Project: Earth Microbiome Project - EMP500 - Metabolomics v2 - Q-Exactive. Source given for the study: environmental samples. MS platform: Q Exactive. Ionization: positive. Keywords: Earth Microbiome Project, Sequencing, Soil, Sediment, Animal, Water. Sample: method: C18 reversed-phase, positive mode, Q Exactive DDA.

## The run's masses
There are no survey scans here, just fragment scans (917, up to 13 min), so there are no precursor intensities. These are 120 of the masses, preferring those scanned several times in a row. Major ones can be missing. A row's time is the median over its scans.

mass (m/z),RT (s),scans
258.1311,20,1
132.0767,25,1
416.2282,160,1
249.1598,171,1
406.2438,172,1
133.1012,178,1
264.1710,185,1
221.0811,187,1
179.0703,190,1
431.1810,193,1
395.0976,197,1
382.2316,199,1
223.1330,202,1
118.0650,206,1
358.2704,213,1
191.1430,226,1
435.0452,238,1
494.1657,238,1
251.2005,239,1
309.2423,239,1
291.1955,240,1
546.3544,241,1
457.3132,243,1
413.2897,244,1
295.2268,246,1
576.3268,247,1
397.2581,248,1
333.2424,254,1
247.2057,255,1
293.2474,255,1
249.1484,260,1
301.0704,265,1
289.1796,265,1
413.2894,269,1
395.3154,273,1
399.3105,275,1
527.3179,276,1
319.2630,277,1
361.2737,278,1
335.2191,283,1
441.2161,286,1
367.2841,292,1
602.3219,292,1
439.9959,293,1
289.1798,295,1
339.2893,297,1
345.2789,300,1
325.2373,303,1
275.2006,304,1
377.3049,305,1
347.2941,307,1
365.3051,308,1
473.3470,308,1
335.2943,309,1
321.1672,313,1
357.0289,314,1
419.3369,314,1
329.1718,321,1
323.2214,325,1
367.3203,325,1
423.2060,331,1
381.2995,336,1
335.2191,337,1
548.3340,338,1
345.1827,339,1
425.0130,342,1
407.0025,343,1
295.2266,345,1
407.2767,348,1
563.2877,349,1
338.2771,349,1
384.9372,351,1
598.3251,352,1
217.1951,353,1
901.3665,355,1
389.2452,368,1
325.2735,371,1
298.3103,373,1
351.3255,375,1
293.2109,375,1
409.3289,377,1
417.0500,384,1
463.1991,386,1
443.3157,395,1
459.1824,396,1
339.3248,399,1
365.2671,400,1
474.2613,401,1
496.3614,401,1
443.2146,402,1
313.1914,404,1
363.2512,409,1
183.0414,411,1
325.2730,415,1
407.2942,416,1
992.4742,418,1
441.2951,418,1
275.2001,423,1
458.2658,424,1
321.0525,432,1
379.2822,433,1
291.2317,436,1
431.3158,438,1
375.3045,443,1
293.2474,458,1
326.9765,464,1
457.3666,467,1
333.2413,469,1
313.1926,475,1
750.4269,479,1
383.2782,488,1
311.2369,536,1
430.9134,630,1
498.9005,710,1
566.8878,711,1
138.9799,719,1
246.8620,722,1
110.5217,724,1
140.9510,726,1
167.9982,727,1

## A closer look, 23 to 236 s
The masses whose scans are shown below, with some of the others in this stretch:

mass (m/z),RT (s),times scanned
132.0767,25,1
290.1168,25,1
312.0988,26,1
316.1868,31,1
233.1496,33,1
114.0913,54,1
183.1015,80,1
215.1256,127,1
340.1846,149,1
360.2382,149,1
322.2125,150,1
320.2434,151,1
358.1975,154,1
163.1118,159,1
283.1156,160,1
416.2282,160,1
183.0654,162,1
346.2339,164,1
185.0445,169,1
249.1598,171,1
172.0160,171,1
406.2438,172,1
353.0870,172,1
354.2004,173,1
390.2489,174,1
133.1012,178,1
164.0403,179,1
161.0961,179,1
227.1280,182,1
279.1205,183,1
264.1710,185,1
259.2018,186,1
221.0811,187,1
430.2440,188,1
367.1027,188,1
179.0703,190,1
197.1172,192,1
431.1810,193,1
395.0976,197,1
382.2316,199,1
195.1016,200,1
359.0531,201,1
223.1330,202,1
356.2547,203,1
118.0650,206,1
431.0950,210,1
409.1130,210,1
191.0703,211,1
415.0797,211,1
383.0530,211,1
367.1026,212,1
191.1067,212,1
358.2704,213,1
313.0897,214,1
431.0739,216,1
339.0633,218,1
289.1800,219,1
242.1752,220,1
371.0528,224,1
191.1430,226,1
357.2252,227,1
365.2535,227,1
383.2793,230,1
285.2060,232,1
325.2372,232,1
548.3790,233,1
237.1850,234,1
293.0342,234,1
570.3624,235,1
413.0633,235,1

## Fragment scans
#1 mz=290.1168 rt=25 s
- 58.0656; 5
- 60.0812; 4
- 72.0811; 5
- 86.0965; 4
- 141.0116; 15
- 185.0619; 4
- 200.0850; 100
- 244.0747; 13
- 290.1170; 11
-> Best ion formula, uncertain: C11H20N3O4S+. This ion alone may not settle the call.
Peak formulas, by exact mass: 58.0656: C3H8N+; 60.0812: C3H10N+; 72.0811: C4H10N+; 141.0116: C5H5N2OS+ (loss of C6H15NO3); 200.0850: C8H14N3OS+ (loss of C3H6O3); 244.0747: C9H14N3O3S+ (loss of C2H6O); 290.1170: C11H20N3O4S+ precursor

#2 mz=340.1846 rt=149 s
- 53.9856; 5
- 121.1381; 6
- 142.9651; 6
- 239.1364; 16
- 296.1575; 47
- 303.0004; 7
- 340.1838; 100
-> Best ion formula, uncertain: C14H27N3NaO5+.
Peak formulas, by exact mass: 239.1364: C10H20N2NaO3+ (loss of C4H7NO2); 296.1575: C12H23N3NaO4+ (loss of C2H4O); 340.1838: C14H27N3NaO5+ precursor

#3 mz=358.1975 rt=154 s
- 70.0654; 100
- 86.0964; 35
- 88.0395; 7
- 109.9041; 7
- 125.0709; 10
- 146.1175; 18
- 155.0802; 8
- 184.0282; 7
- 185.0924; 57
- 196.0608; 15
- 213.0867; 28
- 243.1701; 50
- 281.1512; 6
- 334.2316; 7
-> Likely formula C16H27N3O6 ([M+H]+, ion C16H28N3O6+). Class: Polypeptides.
Peak formulas, by exact mass: 70.0654: C4H8N+; 86.0964: C5H12N+; 88.0395: C3H6NO2+; 125.0709: C6H9N2O+; 146.1175: C7H16NO2+; 185.0924: C8H13N2O3+ (loss of C8H15NO3); 196.0608: C9H10NO4+ (loss of C7H18N2O2); 213.0867: C9H13N2O4+ (loss of C7H15NO2); 243.1701: C12H23N2O3+ (loss of C4H5NO3)
Candidates for C16H27N3O6 [M+H]+, with the chance of each: COC(=O)C(CC(C)C)NC(=O)C1CCCN1C(=O)C(N)CC(=O)O (in silico): 11%; CCC(C)C(NC(=O)C1CCCN1C(=O)C(N)CC(=O)O)C(=O)OC (in silico): 8%; none of these: 81%

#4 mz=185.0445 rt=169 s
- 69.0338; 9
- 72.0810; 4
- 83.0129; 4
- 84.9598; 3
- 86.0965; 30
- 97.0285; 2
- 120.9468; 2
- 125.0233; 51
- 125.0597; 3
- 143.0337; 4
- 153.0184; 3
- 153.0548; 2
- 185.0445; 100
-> Mass differences fit C2H4O2 to 125.0233. By mass alone: 143.0337 C6H7O4+, 125.0597 C7H9O2+, 125.0233 C6H5O3+, 83.0129 C4H3O2+, 69.0338 C4H5O+.

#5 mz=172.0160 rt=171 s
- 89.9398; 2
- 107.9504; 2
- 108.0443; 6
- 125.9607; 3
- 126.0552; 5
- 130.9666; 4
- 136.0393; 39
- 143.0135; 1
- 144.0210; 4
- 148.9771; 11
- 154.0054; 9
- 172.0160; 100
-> Likely formula C7H6ClNO2 ([M+H]+, ion C7H7ClNO2+).
Peak formulas, by exact mass: 108.0443: C6H6NO+ (loss of CHClO); 136.0393: C7H6NO2+ (loss of HCl); 144.0210: C6H7ClNO+ (loss of CO); 154.0054: C7H5ClNO+ (loss of H2O); 172.0160: C7H7ClNO2+ precursor

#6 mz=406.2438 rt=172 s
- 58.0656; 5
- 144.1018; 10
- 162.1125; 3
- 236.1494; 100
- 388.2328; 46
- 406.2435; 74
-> Likely formula C19H35NO8 ([M+H]+, ion C19H36NO8+). Class: Fatty Acyls.
Peak formulas, by exact mass: 58.0656: C3H8N+; 144.1018: C7H14NO2+; 236.1494: C10H22NO5+ (loss of C9H14O3); 388.2328: C19H34NO7+ (loss of H2O); 406.2435: C19H36NO8+ precursor

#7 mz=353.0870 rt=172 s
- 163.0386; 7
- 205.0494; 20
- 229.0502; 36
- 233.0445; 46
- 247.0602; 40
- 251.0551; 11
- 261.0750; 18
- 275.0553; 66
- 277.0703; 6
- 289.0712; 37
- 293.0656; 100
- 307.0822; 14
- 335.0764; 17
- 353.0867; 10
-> Likely formula C16H16O9 ([M+H]+, ion C16H17O9+).
Peak formulas, by exact mass: 163.0386: C9H7O3+ (loss of C7H10O6); 205.0494: C11H9O4+ (loss of C5H8O5); 229.0502: C13H9O4+ (loss of C3H8O5); 233.0445: C12H9O5+ (loss of C4H8O4); 247.0602: C13H11O5+ (loss of C3H6O4); 251.0551: C12H11O6+ (loss of C4H6O3); 261.0750: C14H13O5+ (loss of C2H4O4); 275.0553: C14H11O6+ (loss of C2H6O3); 277.0703: C14H13O6+ (loss of C2H4O3); 289.0712: C15H13O6+ (loss of CH2O2 + H2O); 293.0656: C14H13O7+ (loss of C2H4O2); 335.0764: C16H15O8+ (loss of H2O); 353.0867: C16H17O9+ precursor

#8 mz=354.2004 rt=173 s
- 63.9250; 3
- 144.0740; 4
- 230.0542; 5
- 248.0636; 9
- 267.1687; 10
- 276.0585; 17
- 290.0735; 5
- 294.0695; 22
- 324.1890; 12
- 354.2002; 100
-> Composition C15H29N3NaO5+; not identified further. This ion alone may not settle the call.

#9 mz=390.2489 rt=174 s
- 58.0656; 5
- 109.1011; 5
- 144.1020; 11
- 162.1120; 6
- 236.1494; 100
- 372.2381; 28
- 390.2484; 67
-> Best ion formula, uncertain: C19H36NO7+. This ion alone may not settle the call.
Peak formulas, by exact mass: 58.0656: C3H8N+; 109.1011: C8H13+; 144.1020: C7H14NO2+; 162.1120: C7H16NO3+; 236.1494: C10H22NO5+ (loss of C9H14O2); 372.2381: C19H34NO6+ (loss of H2O); 390.2484: C19H36NO7+ precursor

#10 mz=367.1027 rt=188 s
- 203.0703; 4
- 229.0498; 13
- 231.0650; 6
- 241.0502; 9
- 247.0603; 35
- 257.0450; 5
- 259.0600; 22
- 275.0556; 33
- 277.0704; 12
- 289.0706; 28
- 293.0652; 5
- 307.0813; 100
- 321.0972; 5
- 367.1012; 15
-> Likely formula C17H18O9 ([M+H]+, ion C17H19O9+).
Peak formulas, by exact mass: 229.0498: C13H9O4+ (loss of C4H10O5); 231.0650: C13H11O4+ (loss of C4H8O5); 241.0502: C14H9O4+; 247.0603: C13H11O5+ (loss of C4H8O4); 257.0450: C14H9O5+; 259.0600: C14H11O5+ (loss of C3H8O4); 275.0556: C14H11O6+ (loss of C3H8O3); 277.0704: C14H13O6+ (loss of C3H6O3); 289.0706: C15H13O6+ (loss of C2H6O3); 293.0652: C14H13O7+ (loss of C3H6O2); 307.0813: C15H15O7+ (loss of C2H4O2); 321.0972: C16H17O7+ (loss of CH2O2); 367.1012: C17H19O9+ precursor

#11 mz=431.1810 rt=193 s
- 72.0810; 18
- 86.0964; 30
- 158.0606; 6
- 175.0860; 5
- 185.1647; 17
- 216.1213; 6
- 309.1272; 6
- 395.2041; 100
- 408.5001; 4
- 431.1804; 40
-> Mass differences fit HCl to 395.2041. By mass alone: 86.0964 C5H12N+, 72.0810 C4H10N+. Commonly read as 86.0964 (leucine or isoleucine immonium), though other structures fit.

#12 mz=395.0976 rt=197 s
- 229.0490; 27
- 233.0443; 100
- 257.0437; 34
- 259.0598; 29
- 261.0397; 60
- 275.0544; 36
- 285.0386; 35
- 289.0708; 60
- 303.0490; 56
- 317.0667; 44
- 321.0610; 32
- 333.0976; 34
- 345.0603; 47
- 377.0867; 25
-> Likely formula C18H18O10 ([M+H]+, ion C18H19O10+).
Peak formulas, by exact mass: 229.0490: C13H9O4+ (loss of C5H10O6); 233.0443: C12H9O5+ (loss of C6H10O5); 257.0437: C14H9O5+ (loss of C4H10O5); 259.0598: C14H11O5+ (loss of C4H8O5); 261.0397: C13H9O6+ (loss of C5H10O4); 275.0544: C14H11O6+ (loss of C4H8O4); 285.0386: C15H9O6+; 289.0708: C15H13O6+ (loss of C3H6O4); 303.0490: C15H11O7+ (loss of C3H8O3); 321.0610: C15H13O8+ (loss of C3H6O2); 333.0976: C17H17O7+ (loss of CH2O3); 345.0603: C17H13O8+; 377.0867: C18H17O9+ (loss of H2O)

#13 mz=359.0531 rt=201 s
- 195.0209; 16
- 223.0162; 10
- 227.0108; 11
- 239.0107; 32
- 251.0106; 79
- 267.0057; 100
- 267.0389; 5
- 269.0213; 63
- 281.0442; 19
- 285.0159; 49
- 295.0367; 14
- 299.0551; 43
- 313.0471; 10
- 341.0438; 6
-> Mass differences fit CH2O2 + H2O to 295.0367, C5H8O4 to 227.0108. Candidate ion formulas, none certain: C16H16KO7+, score 0.27.

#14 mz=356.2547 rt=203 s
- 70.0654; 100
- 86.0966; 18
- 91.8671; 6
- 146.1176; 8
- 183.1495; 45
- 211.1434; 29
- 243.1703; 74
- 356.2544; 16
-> Likely formula C18H33N3O4 ([M+H]+, ion C18H34N3O4+).
Peak formulas, by exact mass: 70.0654: C4H8N+; 86.0966: C5H12N+; 146.1176: C7H16NO2+; 183.1495: C10H19N2O+ (loss of C8H15NO3); 211.1434: C11H19N2O2+ (loss of C7H15NO2); 243.1703: C12H23N2O3+ (loss of C6H11NO); 356.2544: C18H34N3O4+ precursor

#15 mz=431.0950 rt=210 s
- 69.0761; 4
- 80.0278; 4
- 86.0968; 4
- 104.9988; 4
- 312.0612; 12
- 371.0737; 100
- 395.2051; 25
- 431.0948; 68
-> Best ion formula, uncertain: C19H20NaO10+.
Peak formulas, by exact mass: 312.0612: C15H13NaO6+•; 371.0737: C17H16NaO8+ (loss of C2H4O2); 431.0948: C19H20NaO10+ precursor

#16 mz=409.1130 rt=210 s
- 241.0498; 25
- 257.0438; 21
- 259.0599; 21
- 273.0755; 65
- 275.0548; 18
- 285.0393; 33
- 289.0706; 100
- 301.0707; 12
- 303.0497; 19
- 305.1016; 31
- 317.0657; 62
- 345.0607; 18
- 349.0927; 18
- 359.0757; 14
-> Likely formula C19H20O10 ([M+H]+, ion C19H21O10+).
Peak formulas, by exact mass: 241.0498: C14H9O4+ (loss of C5H12O6); 257.0438: C14H9O5+ (loss of C5H12O5); 259.0599: C14H11O5+ (loss of C5H10O5); 273.0755: C15H13O5+ (loss of C4H8O5); 275.0548: C14H11O6+ (loss of C5H10O4); 289.0706: C15H13O6+ (loss of C4H8O4); 301.0707: C16H13O6+ (loss of C3H8O4); 303.0497: C15H11O7+ (loss of C4H10O3); 305.1016: C16H17O6+ (loss of C3H4O4); 317.0657: C16H13O7+ (loss of C3H8O3); 345.0607: C17H13O8+; 349.0927: C17H17O8+ (loss of C2H4O2); 359.0757: C18H15O8+

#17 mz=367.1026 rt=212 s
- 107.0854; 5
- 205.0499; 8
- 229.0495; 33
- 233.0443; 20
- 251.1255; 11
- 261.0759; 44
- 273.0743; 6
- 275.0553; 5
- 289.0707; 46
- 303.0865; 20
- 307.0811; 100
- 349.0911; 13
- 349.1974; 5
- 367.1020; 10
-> Likely formula C17H18O9 ([M+H]+, ion C17H19O9+).
Peak formulas, by exact mass: 107.0854: C8H11+; 205.0499: C11H9O4+ (loss of C6H10O5); 229.0495: C13H9O4+ (loss of C4H10O5); 233.0443: C12H9O5+ (loss of C5H10O4); 261.0759: C14H13O5+ (loss of C3H6O4); 275.0553: C14H11O6+ (loss of C3H8O3); 289.0707: C15H13O6+ (loss of C2H6O3); 303.0865: C16H15O6+ (loss of CH2O2 + H2O); 307.0811: C15H15O7+ (loss of C2H4O2); 349.0911: C17H17O8+ (loss of H2O); 367.1020: C17H19O9+ precursor

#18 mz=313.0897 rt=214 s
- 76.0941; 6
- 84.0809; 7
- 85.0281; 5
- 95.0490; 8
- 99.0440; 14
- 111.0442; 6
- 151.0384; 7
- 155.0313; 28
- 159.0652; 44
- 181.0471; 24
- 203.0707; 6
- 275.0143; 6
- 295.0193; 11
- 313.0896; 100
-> Mass differences fit C5H8O4 to 181.0471. By mass alone: 159.0652 C7H11O4+, 151.0384 C8H7O3+, 111.0442 C6H7O2+, 99.0440 C5H7O2+, 95.0490 C6H7O+, 85.0281 C4H5O2+, 84.0809 C5H10N+. Commonly read as 84.0809 (lysine or pipecolate immonium), though other structures fit.

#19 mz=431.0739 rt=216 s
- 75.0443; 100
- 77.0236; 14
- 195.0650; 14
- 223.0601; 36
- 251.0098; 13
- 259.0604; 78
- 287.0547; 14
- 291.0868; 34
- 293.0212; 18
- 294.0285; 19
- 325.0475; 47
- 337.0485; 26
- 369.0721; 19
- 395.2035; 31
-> Mass differences fit C6H12O6 to 251.0098. By mass alone: 77.0236 C2H5O3+, 75.0443 C3H7O2+. Candidate ion formulas, none certain: C22H16NaO8+, score 0.22.

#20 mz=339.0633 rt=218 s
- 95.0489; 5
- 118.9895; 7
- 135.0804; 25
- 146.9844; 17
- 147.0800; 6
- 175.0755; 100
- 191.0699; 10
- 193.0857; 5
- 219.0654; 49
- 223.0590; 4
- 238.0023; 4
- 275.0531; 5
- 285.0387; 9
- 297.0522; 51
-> [M+H]+ of C16H15ClO6; best candidate, uncertain: Lonapalene, COc1c(OC)c(OC(C)=O)c2cc(Cl)ccc2c1OC(C)=O.
Peak formulas, by exact mass: 95.0489: C6H7O+; 118.9895: C4H4ClO2+; 135.0804: C9H11O+; 146.9844: C5H4ClO3+ (loss of C11H12O3); 147.0800: C10H11O+ (loss of C6H5ClO5); 175.0755: C11H11O2+ (loss of C5H5ClO4); 191.0699: C11H11O3+ (loss of C5H5ClO3); 193.0857: C11H13O3+ (loss of C5H3ClO3); 219.0654: C12H11O4+ (loss of C4H5ClO2); 223.0590: C11H11O5+ (loss of C5H5ClO); 297.0522: C14H14ClO5+ (loss of C2H2O)
Candidates for C16H15ClO6 [M+H]+, with the chance of each: Lonapalene, COc1c(OC)c(OC(C)=O)c2cc(Cl)ccc2c1OC(C)=O: 67%; none of these: 33%

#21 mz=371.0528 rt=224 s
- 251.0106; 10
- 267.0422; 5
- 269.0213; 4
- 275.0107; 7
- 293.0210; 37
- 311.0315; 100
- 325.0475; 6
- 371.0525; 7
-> Likely formula C16H15ClO8 ([M+H]+, ion C16H16ClO8+).
Peak formulas, by exact mass: 251.0106: C12H8ClO4+ (loss of C4H8O4); 267.0422: C13H12ClO4+ (loss of C3H4O4); 275.0107: C14H8ClO4+; 293.0210: C14H10ClO5+ (loss of C2H6O3); 311.0315: C14H12ClO6+ (loss of C2H4O2); 325.0475: C15H14ClO6+ (loss of CH2O2); 371.0525: C16H16ClO8+ precursor

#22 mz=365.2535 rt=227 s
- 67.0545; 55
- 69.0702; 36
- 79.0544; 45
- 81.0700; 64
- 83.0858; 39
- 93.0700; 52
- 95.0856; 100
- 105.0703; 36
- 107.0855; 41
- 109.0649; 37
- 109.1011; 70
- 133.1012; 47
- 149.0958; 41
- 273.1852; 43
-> Best ion formula, uncertain: C18H37O7+. This ion alone may not settle the call.
Peak formulas, by exact mass: 67.0545: C5H7+; 69.0702: C5H9+; 79.0544: C6H7+; 81.0700: C6H9+; 83.0858: C6H11+; 93.0700: C7H9+; 95.0856: C7H11+; 105.0703: C8H9+; 107.0855: C8H11+; 109.0649: C7H9O+; 109.1011: C8H13+; 149.0958: C10H13O+

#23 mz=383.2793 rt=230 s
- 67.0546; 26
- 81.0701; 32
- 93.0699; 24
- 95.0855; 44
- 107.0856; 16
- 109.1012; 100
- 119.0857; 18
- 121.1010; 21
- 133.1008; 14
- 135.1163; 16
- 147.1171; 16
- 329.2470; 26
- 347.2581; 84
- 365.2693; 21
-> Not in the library, but it fragments like Isomuronic acid (CC(=O)CCCCCCCCCCCCCC1OC(=O)C(C)=C1C(=O)O) offset by +16.0313 = +CH4. (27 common, 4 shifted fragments) Formula C22H38O5, [M+H]+. The link is tentative.
Peak formulas, by exact mass: 67.0546: C5H7+; 81.0701: C6H9+; 93.0699: C7H9+; 95.0855: C7H11+; 107.0856: C8H11+; 109.1012: C8H13+; 119.0857: C9H11+; 329.2470: C22H33O2+ (loss of 3 H2O); 347.2581: C22H35O3+ (loss of 2 H2O); 365.2693: C22H37O4+ (loss of H2O)

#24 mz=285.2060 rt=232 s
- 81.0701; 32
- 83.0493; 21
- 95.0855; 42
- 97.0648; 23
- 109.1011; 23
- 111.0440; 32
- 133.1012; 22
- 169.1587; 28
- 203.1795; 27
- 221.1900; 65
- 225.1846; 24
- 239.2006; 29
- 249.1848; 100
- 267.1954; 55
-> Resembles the [M+H]+ spectrum of Nephrosteranic acid (CCCCCCCCCCCC1OC(=O)C(C)C1C(=O)O, m/z 299.2217); the precursor differs by -CH2. 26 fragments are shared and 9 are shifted. That gives C16H28O4 ([M+H]+). The scaffold is a hypothesis.
Peak formulas, by exact mass: 81.0701: C6H9+; 83.0493: C5H7O+; 95.0855: C7H11+ (loss of C9H18O4); 97.0648: C6H9O+ (loss of C10H20O3); 109.1011: C8H13+ (loss of C8H16O4); 111.0440: C6H7O2+ (loss of C10H22O2); 203.1795: C15H23+; 221.1900: C15H25O+ (loss of CH2O2 + H2O); 249.1848: C16H25O2+ (loss of 2 H2O); 267.1954: C16H27O3+ (loss of H2O)

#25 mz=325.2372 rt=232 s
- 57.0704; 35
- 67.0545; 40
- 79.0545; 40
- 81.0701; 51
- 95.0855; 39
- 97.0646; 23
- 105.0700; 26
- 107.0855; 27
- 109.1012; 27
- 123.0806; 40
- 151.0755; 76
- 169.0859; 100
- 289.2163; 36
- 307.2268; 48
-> Composition C19H33O4+; not identified further.
Peak formulas, by exact mass: 57.0704: C4H9+; 67.0545: C5H7+; 79.0545: C6H7+; 81.0701: C6H9+; 95.0855: C7H11+; 97.0646: C6H9O+; 105.0700: C8H9+; 107.0855: C8H11+; 109.1012: C8H13+; 123.0806: C8H11O+; 151.0755: C9H11O2+ (loss of C10H22O2); 169.0859: C9H13O3+ (loss of C10H20O); 289.2163: C19H29O2+ (loss of 2 H2O); 307.2268: C19H31O3+ (loss of H2O)

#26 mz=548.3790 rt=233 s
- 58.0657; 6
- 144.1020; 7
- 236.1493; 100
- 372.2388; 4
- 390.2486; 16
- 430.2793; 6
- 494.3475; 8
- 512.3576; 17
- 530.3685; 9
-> Likely formula C28H53NO9 ([M+H]+, ion C28H54NO9+).
Peak formulas, by exact mass: 58.0657: C3H8N+; 144.1020: C7H14NO2+; 236.1493: C10H22NO5+; 372.2388: C19H34NO6+ (loss of C9H20O3); 390.2486: C19H36NO7+ (loss of C9H18O2); 430.2793: C22H40NO7+ (loss of C6H14O2); 494.3475: C28H48NO6+ (loss of 3 H2O); 512.3576: C28H50NO7+ (loss of 2 H2O); 530.3685: C28H52NO8+ (loss of H2O)

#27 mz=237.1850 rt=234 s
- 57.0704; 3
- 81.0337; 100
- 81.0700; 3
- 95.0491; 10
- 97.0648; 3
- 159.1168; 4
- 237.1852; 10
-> Composition C15H25O2+; not identified further.
Peak formulas, by exact mass: 81.0337: C5H5O+ (loss of C10H20O); 95.0491: C6H7O+ (loss of C9H18O); 237.1852: C15H25O2+ precursor

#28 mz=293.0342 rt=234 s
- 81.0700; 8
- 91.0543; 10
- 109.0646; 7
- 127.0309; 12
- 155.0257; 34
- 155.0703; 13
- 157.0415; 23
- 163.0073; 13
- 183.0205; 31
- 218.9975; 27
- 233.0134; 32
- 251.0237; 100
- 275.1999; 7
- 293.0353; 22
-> Best ion formula, uncertain: C12H15Cl2O4+.
Peak formulas, by exact mass: 81.0700: C6H9+; 91.0543: C7H7+; 109.0646: C7H9O+ (loss of C5H6Cl2O3); 127.0309: C7H8Cl+ (loss of C5H7ClO4); 155.0257: C8H8ClO+ (loss of C4H7ClO3); 155.0703: C8H11O3+ (loss of C4H4Cl2O); 157.0415: C8H10ClO+ (loss of C4H5ClO3); 163.0073: C7H9Cl2+ (loss of C5H6O4); 183.0205: C9H8ClO2+ (loss of C3H7ClO2); 218.9975: C9H9Cl2O2+ (loss of C3H6O2); 233.0134: C10H11Cl2O2+ (loss of C2H4O2); 251.0237: C10H13Cl2O3+ (loss of C2H2O); 293.0353: C12H15Cl2O4+ precursor

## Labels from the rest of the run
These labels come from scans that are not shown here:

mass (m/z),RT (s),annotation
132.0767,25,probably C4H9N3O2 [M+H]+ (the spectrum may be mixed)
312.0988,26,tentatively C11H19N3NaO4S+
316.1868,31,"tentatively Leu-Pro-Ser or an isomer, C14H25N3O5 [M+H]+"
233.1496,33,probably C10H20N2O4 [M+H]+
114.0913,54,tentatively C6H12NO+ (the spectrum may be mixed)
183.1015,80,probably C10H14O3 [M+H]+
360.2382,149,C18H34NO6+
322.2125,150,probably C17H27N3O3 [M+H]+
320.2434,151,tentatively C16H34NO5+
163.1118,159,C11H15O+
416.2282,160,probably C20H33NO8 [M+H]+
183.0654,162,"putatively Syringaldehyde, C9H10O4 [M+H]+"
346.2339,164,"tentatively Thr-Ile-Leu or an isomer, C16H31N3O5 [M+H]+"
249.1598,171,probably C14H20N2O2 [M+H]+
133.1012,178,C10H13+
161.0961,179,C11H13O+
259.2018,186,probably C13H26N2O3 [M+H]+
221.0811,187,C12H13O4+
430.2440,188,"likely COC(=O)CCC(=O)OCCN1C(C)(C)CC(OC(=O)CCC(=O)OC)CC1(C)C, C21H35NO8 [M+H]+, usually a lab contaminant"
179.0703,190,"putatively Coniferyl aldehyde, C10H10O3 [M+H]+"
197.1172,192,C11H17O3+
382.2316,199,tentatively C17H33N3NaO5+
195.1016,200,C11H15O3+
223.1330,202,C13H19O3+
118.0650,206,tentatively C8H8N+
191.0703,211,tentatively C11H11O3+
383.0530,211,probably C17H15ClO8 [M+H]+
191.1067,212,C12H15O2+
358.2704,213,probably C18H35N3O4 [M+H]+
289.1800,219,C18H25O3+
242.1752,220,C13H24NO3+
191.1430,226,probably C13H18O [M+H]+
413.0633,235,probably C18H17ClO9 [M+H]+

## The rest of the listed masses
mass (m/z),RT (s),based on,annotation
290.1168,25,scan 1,tentatively C11H20N3O4S+
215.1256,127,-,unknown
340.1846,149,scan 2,tentatively C14H27N3NaO5+
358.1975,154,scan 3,probably C16H27N3O6 [M+H]+
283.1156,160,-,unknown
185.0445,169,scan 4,unknown
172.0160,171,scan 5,probably C7H6ClNO2 [M+H]+
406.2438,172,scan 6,probably C19H35NO8 [M+H]+
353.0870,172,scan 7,probably C16H16O9 [M+H]+
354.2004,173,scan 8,probably C15H29N3NaO5+
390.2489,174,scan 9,tentatively C19H36NO7+
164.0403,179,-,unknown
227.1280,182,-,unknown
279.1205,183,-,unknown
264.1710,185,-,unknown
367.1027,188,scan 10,probably C17H18O9 [M+H]+
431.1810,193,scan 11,unknown
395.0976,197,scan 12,probably C18H18O10 [M+H]+
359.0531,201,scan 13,unknown
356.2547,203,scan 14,probably C18H33N3O4 [M+H]+
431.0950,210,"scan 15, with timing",probably [M+Na]+ of the molecule that gives 409.1130 (C19H20O10)
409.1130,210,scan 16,probably C19H20O10 [M+H]+
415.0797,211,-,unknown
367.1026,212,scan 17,probably C17H18O9 [M+H]+
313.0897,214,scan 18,unknown
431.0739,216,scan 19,unknown
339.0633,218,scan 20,"tentatively Lonapalene, C16H15ClO6 [M+H]+"
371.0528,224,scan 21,probably C16H15ClO8 [M+H]+
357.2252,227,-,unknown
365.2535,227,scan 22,tentatively C18H37O7+
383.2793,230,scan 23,probably C22H38O5 [M+H]+
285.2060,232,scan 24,probably C16H28O4 [M+H]+
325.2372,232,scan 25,C19H33O4+
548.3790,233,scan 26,probably C28H53NO9 [M+H]+
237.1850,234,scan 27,C15H25O2+
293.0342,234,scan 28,tentatively C12H15Cl2O4+
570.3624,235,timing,probably [M+Na]+ of the molecule that gives 548.3790 (C28H53NO9)

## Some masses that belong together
- At 210 s, 2 masses probably come from one molecule, C19H20O10: 409.1130 [M+H]+ and 431.0950 [M+Na]+.
- At 233 s, 2 masses probably come from one molecule, C28H53NO9: 548.3790 [M+H]+ and 570.3624 [M+Na]+.